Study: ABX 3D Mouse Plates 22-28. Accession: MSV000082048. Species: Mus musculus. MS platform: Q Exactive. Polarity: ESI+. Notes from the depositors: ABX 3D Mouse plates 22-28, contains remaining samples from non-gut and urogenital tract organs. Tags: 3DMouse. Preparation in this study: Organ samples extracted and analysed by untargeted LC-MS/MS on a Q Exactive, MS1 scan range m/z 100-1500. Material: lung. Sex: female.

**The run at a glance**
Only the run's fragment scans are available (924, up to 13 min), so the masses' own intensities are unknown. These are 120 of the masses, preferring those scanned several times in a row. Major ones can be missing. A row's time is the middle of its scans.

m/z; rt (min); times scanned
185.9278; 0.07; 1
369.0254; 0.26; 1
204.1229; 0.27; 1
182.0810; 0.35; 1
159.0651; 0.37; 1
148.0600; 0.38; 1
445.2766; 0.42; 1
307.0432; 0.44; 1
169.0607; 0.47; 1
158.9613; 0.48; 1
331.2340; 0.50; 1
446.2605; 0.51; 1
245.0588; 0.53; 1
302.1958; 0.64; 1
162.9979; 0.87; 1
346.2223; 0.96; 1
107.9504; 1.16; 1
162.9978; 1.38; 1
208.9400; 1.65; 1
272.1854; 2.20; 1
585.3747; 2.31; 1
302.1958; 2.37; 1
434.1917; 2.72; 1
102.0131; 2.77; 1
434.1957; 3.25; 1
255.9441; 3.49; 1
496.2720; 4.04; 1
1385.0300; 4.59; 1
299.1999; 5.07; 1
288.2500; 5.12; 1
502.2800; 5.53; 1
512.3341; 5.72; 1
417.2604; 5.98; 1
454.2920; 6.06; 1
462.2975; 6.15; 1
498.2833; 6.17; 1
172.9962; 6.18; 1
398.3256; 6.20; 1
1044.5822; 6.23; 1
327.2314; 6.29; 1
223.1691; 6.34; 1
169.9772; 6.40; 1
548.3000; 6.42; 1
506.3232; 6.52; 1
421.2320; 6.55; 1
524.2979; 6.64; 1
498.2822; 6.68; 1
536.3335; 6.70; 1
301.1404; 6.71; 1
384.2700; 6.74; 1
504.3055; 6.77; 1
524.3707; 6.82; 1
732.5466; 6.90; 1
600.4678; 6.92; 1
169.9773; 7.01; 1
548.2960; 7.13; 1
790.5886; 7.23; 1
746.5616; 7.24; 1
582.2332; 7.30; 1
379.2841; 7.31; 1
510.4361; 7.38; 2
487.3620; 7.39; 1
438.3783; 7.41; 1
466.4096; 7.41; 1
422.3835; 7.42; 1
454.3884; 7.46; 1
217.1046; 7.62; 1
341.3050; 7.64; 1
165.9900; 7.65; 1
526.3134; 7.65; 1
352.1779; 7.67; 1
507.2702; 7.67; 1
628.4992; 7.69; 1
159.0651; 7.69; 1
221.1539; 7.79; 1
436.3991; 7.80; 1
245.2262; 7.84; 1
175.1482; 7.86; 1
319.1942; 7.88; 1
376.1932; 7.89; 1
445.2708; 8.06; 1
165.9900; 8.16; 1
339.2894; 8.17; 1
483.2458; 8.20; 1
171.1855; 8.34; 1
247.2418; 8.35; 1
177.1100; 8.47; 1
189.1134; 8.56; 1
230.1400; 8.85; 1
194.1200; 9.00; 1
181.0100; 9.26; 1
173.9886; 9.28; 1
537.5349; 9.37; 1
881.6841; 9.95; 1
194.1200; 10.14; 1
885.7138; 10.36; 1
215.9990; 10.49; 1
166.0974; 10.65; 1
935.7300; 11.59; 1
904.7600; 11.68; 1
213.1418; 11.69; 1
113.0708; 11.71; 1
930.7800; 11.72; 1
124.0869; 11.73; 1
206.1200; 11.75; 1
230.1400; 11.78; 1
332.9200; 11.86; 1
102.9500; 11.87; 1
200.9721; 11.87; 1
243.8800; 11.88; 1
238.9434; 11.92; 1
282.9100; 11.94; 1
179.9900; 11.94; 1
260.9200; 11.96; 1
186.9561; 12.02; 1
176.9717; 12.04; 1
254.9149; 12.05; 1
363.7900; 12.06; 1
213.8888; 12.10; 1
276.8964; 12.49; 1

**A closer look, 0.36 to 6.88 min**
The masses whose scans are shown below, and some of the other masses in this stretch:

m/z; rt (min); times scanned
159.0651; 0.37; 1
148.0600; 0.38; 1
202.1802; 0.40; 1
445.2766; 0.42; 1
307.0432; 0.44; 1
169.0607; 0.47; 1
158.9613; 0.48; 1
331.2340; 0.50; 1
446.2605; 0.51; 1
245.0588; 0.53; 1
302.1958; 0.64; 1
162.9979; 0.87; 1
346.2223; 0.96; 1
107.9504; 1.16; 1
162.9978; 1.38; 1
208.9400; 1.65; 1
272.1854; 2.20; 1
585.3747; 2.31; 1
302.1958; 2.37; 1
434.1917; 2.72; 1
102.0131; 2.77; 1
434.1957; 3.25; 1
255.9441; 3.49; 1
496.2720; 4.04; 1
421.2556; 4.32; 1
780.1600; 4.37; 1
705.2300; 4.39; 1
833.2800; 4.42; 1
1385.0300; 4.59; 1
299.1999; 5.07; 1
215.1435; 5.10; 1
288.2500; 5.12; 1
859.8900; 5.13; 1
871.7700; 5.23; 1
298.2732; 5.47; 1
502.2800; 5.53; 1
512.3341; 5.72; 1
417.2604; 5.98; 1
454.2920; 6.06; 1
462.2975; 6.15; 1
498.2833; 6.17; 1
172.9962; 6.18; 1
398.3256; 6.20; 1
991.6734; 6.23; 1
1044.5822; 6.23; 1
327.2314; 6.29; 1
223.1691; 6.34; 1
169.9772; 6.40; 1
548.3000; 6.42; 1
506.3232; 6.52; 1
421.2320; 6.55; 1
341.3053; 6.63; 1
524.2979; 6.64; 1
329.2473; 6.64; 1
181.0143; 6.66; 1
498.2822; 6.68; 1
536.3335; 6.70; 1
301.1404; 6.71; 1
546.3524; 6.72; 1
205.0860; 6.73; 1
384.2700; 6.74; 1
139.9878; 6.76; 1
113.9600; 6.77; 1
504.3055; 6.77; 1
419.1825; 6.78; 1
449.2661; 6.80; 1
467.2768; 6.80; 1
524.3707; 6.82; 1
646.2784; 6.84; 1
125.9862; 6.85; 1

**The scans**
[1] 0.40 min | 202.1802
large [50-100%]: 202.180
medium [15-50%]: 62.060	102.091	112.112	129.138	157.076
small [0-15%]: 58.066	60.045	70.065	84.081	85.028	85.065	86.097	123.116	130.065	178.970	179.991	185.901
The ion is C11H24NO2+.
Annotated peaks: m/z 202.180 C11H24NO2+ (precursor) | m/z 123.116 C9H15+ | m/z 112.112 C7H14N+ (C4H10O2 lost) | m/z 102.091 C5H12NO+ (C6H12O lost) | m/z 86.097 C5H12N+ (C6H12O2 lost) | m/z 85.065 C5H9O+ (C6H15NO lost) | m/z 84.081 C5H10N+ (C6H14O2 lost) | m/z 70.065 C4H8N+ (C7H16O2 lost) | m/z 62.060 C2H8NO+ (C9H16O lost) | m/z 58.066 C3H8N+ (C8H16O2 lost)
Possible structures for C11H23NO2 [M+H]+ (probability): 4-Hydroxy-1-(2-hydroxyethyl)-2,2,6,6-tetramethylpiperidine, CC1(C)CC(O)CC(C)(C)N1CCO: 41% | none of these: 59%

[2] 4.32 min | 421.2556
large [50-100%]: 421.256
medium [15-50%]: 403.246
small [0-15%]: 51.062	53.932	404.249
The ion is C22H38NaO6+.
Annotated peaks: m/z 421.256 C22H38NaO6+ (precursor) | m/z 403.246 C22H36NaO5+ (H2O lost)
Possible structures for C22H38O6 [M+Na]+ (probability): CCCCCCOCC(O)C=CC1C(O)CC(O)C1CC=CCCCC(=O)O: 14% | none of these: 86%

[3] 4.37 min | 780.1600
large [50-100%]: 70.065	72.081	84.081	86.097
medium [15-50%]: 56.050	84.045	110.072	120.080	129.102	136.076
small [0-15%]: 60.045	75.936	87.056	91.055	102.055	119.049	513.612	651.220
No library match. Formula: undetermined. Low-mass fragments fit 136.076 C8H10NO+, 129.102 C6H13N2O+, 120.080 C8H10N+, 102.055 C4H8NO2+, 91.055 C7H7+, 87.056 C3H7N2O+, 86.097 C5H12N+, 84.081 C5H10N+, 84.045 C4H6NO+, 72.081 C4H10N+, 70.065 C4H8N+, 60.045 C2H6NO+, 56.050 C3H6N+. Commonly read as 136.076 (tyrosine immonium), 120.080 (phenylalanine immonium), 86.097 (leucine or isoleucine immonium), though other structures fit.

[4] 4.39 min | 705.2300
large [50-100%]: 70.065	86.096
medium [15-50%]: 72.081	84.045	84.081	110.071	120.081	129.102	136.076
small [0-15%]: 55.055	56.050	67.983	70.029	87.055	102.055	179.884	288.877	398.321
Best formula C24H40N4O20 as [M+H]+; not identified further.
Annotated peaks: m/z 136.076 C8H10NO+ | m/z 129.102 C6H13N2O+ | m/z 120.081 C8H10N+ | m/z 110.071 C5H8N3+ | m/z 102.055 C4H8NO2+ | m/z 87.055 C3H7N2O+ | m/z 86.096 C5H12N+ | m/z 84.081 C5H10N+ | m/z 84.045 C4H6NO+ | m/z 72.081 C4H10N+ | m/z 70.065 C4H8N+ | m/z 70.029 C3H4NO+ | m/z 56.050 C3H6N+ | m/z 55.055 C4H7+

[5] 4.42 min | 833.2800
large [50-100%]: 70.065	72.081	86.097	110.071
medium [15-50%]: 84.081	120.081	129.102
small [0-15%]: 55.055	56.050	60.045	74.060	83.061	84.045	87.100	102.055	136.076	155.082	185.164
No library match. Formula: undetermined. Low-mass fragments fit 155.082 C7H11N2O2+, 136.076 C8H10NO+, 129.102 C6H13N2O+, 120.081 C8H10N+, 110.071 C5H8N3+, 102.055 C4H8NO2+, 86.097 C5H12N+, 84.081 C5H10N+, 84.045 C4H6NO+, 74.060 C3H8NO+, 72.081 C4H10N+, 70.065 C4H8N+, 60.045 C2H6NO+, 56.050 C3H6N+, 55.055 C4H7+. Commonly read as 120.081 (phenylalanine immonium), 110.071 (histidine immonium), 86.097 (leucine or isoleucine immonium), though other structures fit.

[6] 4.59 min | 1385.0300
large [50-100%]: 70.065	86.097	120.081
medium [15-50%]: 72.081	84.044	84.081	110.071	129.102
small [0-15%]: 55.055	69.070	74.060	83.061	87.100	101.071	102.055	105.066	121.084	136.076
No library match. Formula: undetermined. Low-mass fragments fit 136.076 C8H10NO+, 129.102 C6H13N2O+, 120.081 C8H10N+, 110.071 C5H8N3+, 101.071 C4H9N2O+, 86.097 C5H12N+, 84.081 C5H10N+, 84.044 C4H6NO+, 72.081 C4H10N+, 70.065 C4H8N+. Commonly read as 120.081 (phenylalanine immonium), 110.071 (histidine immonium), 86.097 (leucine or isoleucine immonium), though other structures fit.

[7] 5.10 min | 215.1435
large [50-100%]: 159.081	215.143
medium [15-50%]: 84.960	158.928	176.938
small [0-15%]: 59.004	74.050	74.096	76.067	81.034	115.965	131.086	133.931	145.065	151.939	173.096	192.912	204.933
The ion is C15H19O+. Possibly formed in the source.
Annotated peaks: m/z 215.143 C15H19O+ (precursor) | m/z 173.096 C12H13O+ (C3H6 lost) | m/z 159.081 C11H11O+ (C4H8 lost) | m/z 145.065 C10H9O+ (C5H10 lost) | m/z 131.086 C10H11+ (C5H8O lost)

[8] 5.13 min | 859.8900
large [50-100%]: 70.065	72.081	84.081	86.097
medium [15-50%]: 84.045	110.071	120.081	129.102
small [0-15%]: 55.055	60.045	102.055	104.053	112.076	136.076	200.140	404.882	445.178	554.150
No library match. Formula: undetermined. Low-mass fragments fit 136.076 C8H10NO+, 129.102 C6H13N2O+, 120.081 C8H10N+, 112.076 C6H10NO+, 110.071 C5H8N3+, 102.055 C4H8NO2+, 86.097 C5H12N+, 84.081 C5H10N+, 84.045 C4H6NO+, 72.081 C4H10N+, 70.065 C4H8N+, 60.045 C2H6NO+, 55.055 C4H7+. Commonly read as 120.081 (phenylalanine immonium), 110.071 (histidine immonium), 86.097 (leucine or isoleucine immonium), though other structures fit.

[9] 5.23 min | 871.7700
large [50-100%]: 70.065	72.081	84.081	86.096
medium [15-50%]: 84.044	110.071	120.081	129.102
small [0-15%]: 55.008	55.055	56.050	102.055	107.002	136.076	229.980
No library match. Formula: undetermined. Low-mass fragments fit 136.076 C8H10NO+, 129.102 C6H13N2O+, 120.081 C8H10N+, 110.071 C5H8N3+, 102.055 C4H8NO2+, 86.096 C5H12N+, 84.081 C5H10N+, 84.044 C4H6NO+, 72.081 C4H10N+, 70.065 C4H8N+, 56.050 C3H6N+, 55.055 C4H7+. Commonly read as 120.081 (phenylalanine immonium), 110.071 (histidine immonium), 86.096 (leucine or isoleucine immonium), though other structures fit.

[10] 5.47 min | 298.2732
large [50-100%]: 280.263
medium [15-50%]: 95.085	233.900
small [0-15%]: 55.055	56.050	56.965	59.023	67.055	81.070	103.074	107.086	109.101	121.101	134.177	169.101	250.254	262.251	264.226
The ion is C18H36NO2+. Another ion of the same compound would help confirm this.
Annotated peaks: m/z 280.263 C18H34NO+ (H2O lost) | m/z 250.254 C17H32N+ (CH4O2 lost) | m/z 121.101 C9H13+ | m/z 109.101 C8H13+ (C10H23NO2 lost) | m/z 107.086 C8H11+ | m/z 95.085 C7H11+ | m/z 81.070 C6H9+ | m/z 67.055 C5H7+ | m/z 56.050 C3H6N+ | m/z 55.055 C4H7+

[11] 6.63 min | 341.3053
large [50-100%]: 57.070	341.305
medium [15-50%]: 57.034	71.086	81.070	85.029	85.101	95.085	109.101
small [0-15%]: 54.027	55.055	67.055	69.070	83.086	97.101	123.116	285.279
Likely the lipid MG 18:0 (C21H42O4, [M+H-H2O]+).
Annotated peaks: m/z 341.305 C21H41O3+ (precursor) | m/z 285.279 C18H37O2+ (C3H4O lost) | m/z 123.116 C9H15+ | m/z 109.101 C8H13+ | m/z 97.101 C7H13+ | m/z 95.085 C7H11+ | m/z 85.101 C6H13+ | m/z 85.029 C4H5O2+ | m/z 83.086 C6H11+ | m/z 81.070 C6H9+ | m/z 71.086 C5H11+ | m/z 69.070 C5H9+ | m/z 67.055 C5H7+ | m/z 57.070 C4H9+ | m/z 57.034 C3H5O+ | m/z 55.055 C4H7+

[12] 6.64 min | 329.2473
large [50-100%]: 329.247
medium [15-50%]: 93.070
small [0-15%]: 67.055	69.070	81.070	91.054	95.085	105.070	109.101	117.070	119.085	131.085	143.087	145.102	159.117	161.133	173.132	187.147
Likely the lipid FA 22:5;O (C22H34O3, [M+H-H2O]+).
Annotated peaks: m/z 329.247 C22H33O2+ (precursor) | m/z 173.132 C13H17+ (C9H16O2 lost) | m/z 161.133 C12H17+ (C10H16O2 lost) | m/z 159.117 C12H15+ (C10H18O2 lost) | m/z 145.102 C11H13+ (C11H20O2 lost) | m/z 131.085 C10H11+ (C12H22O2 lost) | m/z 119.085 C9H11+ | m/z 117.070 C9H9+ | m/z 109.101 C8H13+ | m/z 105.070 C8H9+ | m/z 95.085 C7H11+ | m/z 93.070 C7H9+ | m/z 91.054 C7H7+ | m/z 81.070 C6H9+ | m/z 69.070 C5H9+ | m/z 67.055 C5H7+

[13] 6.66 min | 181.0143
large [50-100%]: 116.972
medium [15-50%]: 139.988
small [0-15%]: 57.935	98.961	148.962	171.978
Likely inorganic or metal-containing ion.

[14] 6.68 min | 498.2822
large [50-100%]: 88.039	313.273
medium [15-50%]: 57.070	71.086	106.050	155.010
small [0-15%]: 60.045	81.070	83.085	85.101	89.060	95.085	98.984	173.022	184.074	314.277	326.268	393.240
A weak lead: LPS 16:0, C22H44NO9P, [M+H]+.
Annotated peaks: m/z 393.240 C19H38O6P+ (C3H7NO3 lost) | m/z 326.268 C19H36NO3+ (C3H9O6P lost) | m/z 313.273 C19H37O3+ (C3H8NO6P lost) | m/z 155.010 C3H8O5P+ | m/z 106.050 C3H8NO3+ | m/z 98.984 H4O4P+ | m/z 95.085 C7H11+ | m/z 89.060 C4H9O2+ | m/z 88.039 C3H6NO2+ | m/z 85.101 C6H13+ | m/z 83.085 C6H11+ | m/z 71.086 C5H11+ | m/z 60.045 C2H6NO+ | m/z 57.070 C4H9+

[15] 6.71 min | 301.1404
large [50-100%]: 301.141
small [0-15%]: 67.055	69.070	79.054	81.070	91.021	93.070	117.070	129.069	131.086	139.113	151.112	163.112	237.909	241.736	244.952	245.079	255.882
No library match. Formula: undetermined. Neutral losses: C4H8 to 245.079. Low-mass fragments fit 163.112 C11H15O+, 151.112 C10H15O+, 131.086 C10H11+, 129.069 C10H9+, 117.070 C9H9+, 93.070 C7H9+, 81.070 C6H9+, 79.054 C6H7+, 69.070 C5H9+, 67.055 C5H7+.

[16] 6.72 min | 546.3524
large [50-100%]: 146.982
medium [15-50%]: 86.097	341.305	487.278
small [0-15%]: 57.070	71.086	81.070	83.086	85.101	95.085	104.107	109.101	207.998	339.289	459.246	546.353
Ion C26H54NNaO7P+, likely [M+Na]+ of C26H54NO7P; structure open.
Annotated peaks: m/z 546.353 C26H54NNaO7P+ (precursor) | m/z 487.278 C23H45NaO7P+ (C3H9N lost) | m/z 341.305 C21H41O3+ | m/z 339.289 C21H39O3+ | m/z 207.998 C3H8NNaO6P+ | m/z 146.982 C2H5NaO4P+ | m/z 109.101 C8H13+ | m/z 104.107 C5H14NO+ | m/z 95.085 C7H11+ | m/z 86.097 C5H12N+ | m/z 85.101 C6H13+ | m/z 83.086 C6H11+ | m/z 81.070 C6H9+ | m/z 71.086 C5H11+ | m/z 57.070 C4H9+

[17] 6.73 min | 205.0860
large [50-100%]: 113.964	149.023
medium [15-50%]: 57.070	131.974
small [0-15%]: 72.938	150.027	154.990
Likely Monobutyl phthalate, CCCCOC(=O)c1ccccc1C(=O)O (C12H14O4, [M+H-H2O]+). Likely class: Benzene and substituted derivatives.
Annotated peaks: m/z 149.023 C8H5O3+ (C4H8 lost) | m/z 57.070 C4H9+ (C8H4O3 lost)
Possible structures for C12H14O4 [M+H-H2O]+ (probability): Monobutyl phthalate, CCCCOC(=O)c1ccccc1C(=O)O: 74% | none of these: 26%

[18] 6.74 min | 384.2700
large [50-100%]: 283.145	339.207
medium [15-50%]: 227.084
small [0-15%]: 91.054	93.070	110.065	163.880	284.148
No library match. Formula: undetermined. Low-mass fragments fit 93.070 C7H9+, 91.054 C7H7+.

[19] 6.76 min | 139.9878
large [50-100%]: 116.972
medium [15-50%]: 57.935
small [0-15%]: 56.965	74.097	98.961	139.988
Likely inorganic or metal-containing ion. A better scan would help confirm this.

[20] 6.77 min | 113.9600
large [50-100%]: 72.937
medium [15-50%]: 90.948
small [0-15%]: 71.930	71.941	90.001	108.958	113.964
Likely inorganic or metal-containing ion.

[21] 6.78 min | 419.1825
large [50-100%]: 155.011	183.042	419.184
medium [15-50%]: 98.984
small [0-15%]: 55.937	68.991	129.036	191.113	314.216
The ion is C24H28NaO5+. Another ion of the same compound would help confirm this.
Annotated peaks: m/z 419.184 C24H28NaO5+ (precursor) | m/z 183.042 C10H8NaO2+

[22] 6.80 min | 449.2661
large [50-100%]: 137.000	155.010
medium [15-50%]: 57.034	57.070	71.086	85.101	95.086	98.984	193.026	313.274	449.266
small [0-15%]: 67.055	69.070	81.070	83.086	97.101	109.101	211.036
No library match. Formula candidates: C22H42O7P+, score 0.40. Low-mass fragments fit 109.101 C8H13+, 97.101 C7H13+, 95.086 C7H11+, 85.101 C6H13+, 83.086 C6H11+, 81.070 C6H9+, 71.086 C5H11+, 69.070 C5H9+, 57.070 C4H9+, 57.034 C3H5O+.

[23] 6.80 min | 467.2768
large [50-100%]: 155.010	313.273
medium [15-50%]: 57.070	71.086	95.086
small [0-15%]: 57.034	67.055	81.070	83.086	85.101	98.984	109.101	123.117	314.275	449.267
Best ion formula, uncertain: C22H44O8P+. Likely class: Glycerophospholipids.
Annotated peaks: m/z 449.267 C22H42O7P+ (H2O lost) | m/z 313.273 C19H37O3+ (C3H7O5P lost) | m/z 155.010 C3H8O5P+ | m/z 109.101 C8H13+ | m/z 98.984 H4O4P+ | m/z 95.086 C7H11+ | m/z 85.101 C6H13+ | m/z 83.086 C6H11+ | m/z 81.070 C6H9+ | m/z 71.086 C5H11+ | m/z 67.055 C5H7+ | m/z 57.070 C4H9+

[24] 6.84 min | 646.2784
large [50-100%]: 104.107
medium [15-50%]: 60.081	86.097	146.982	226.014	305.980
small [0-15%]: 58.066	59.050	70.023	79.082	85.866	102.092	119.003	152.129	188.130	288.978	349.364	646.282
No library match. Formula: undetermined. Low-mass fragments fit 104.107 C5H14NO+, 102.092 C5H12NO+, 86.097 C5H12N+, 60.081 C3H10N+, 58.066 C3H8N+. Commonly read as 104.107 (choline), 86.097 (leucine or isoleucine immonium), though other structures fit.

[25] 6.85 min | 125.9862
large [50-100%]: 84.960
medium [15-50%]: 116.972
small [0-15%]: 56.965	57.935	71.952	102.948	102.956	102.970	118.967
Likely inorganic or metal-containing ion.

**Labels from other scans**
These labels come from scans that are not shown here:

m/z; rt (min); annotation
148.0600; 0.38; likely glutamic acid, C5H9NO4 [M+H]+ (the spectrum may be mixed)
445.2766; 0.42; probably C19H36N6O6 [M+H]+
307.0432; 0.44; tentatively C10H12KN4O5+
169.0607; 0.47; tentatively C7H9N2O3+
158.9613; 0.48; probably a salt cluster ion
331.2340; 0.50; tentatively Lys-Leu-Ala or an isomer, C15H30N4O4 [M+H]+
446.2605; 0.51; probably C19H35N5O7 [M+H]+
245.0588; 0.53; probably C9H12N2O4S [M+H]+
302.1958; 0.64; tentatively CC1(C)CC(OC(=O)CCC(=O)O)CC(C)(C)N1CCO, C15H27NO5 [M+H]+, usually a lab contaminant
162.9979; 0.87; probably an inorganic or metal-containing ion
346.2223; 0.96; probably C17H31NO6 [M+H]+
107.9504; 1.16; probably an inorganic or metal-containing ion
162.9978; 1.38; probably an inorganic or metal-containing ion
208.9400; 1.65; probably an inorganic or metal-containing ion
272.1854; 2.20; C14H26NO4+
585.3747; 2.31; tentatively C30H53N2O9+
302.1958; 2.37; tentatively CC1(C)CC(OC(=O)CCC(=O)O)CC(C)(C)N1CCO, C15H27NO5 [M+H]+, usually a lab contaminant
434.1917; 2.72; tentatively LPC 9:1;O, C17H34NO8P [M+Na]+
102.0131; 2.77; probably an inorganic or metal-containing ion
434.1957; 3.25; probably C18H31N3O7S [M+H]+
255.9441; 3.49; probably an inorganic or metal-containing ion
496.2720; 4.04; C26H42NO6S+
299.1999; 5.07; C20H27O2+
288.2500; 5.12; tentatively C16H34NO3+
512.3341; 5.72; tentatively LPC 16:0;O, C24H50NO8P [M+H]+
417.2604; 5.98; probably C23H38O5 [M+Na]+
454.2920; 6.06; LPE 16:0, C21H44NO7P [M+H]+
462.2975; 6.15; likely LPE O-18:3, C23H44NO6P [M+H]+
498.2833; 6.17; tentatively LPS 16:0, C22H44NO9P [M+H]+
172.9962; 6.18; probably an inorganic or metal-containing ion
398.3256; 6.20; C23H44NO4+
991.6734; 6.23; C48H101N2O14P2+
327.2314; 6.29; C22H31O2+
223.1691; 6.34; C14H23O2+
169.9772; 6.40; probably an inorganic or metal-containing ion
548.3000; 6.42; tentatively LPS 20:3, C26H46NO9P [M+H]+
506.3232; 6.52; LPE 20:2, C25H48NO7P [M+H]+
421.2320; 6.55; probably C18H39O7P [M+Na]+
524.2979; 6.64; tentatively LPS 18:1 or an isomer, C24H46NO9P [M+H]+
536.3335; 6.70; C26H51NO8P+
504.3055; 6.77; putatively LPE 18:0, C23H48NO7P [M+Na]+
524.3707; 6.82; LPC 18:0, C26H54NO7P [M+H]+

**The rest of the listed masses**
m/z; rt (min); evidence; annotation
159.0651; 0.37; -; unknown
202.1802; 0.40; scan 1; C11H24NO2+
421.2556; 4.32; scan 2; C22H38NaO6+
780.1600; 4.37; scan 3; unknown
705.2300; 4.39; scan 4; probably C24H40N4O20 [M+H]+
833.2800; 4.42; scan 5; unknown
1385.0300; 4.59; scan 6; unknown
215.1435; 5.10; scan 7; C15H19O+
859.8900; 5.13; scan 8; unknown
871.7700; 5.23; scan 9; unknown
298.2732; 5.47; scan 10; probably C18H36NO2+
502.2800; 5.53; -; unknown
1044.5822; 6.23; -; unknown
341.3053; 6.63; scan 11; likely MG 18:0, C21H42O4 [M+H-H2O]+
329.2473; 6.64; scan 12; likely FA 22:5;O, C22H34O3 [M+H-H2O]+
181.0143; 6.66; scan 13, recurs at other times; probably an inorganic or metal-containing ion (perhaps background, or a peak's tail)
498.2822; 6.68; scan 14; tentatively LPS 16:0, C22H44NO9P [M+H]+
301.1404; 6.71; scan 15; unknown
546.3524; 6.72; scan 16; probably C26H54NO7P [M+Na]+
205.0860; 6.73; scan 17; likely Monobutyl phthalate, C12H14O4 [M+H-H2O]+, usually a lab contaminant
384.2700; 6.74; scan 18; unknown
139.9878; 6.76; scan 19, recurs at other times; probably an inorganic or metal-containing ion (perhaps background, or a peak's tail)
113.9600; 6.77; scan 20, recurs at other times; probably an inorganic or metal-containing ion (perhaps background, or a peak's tail)
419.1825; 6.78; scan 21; probably C24H28NaO5+
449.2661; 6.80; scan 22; unknown
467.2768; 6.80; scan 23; tentatively C22H44O8P+
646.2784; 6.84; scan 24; unknown
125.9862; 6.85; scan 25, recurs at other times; probably an inorganic or metal-containing ion (perhaps background, or a peak's tail)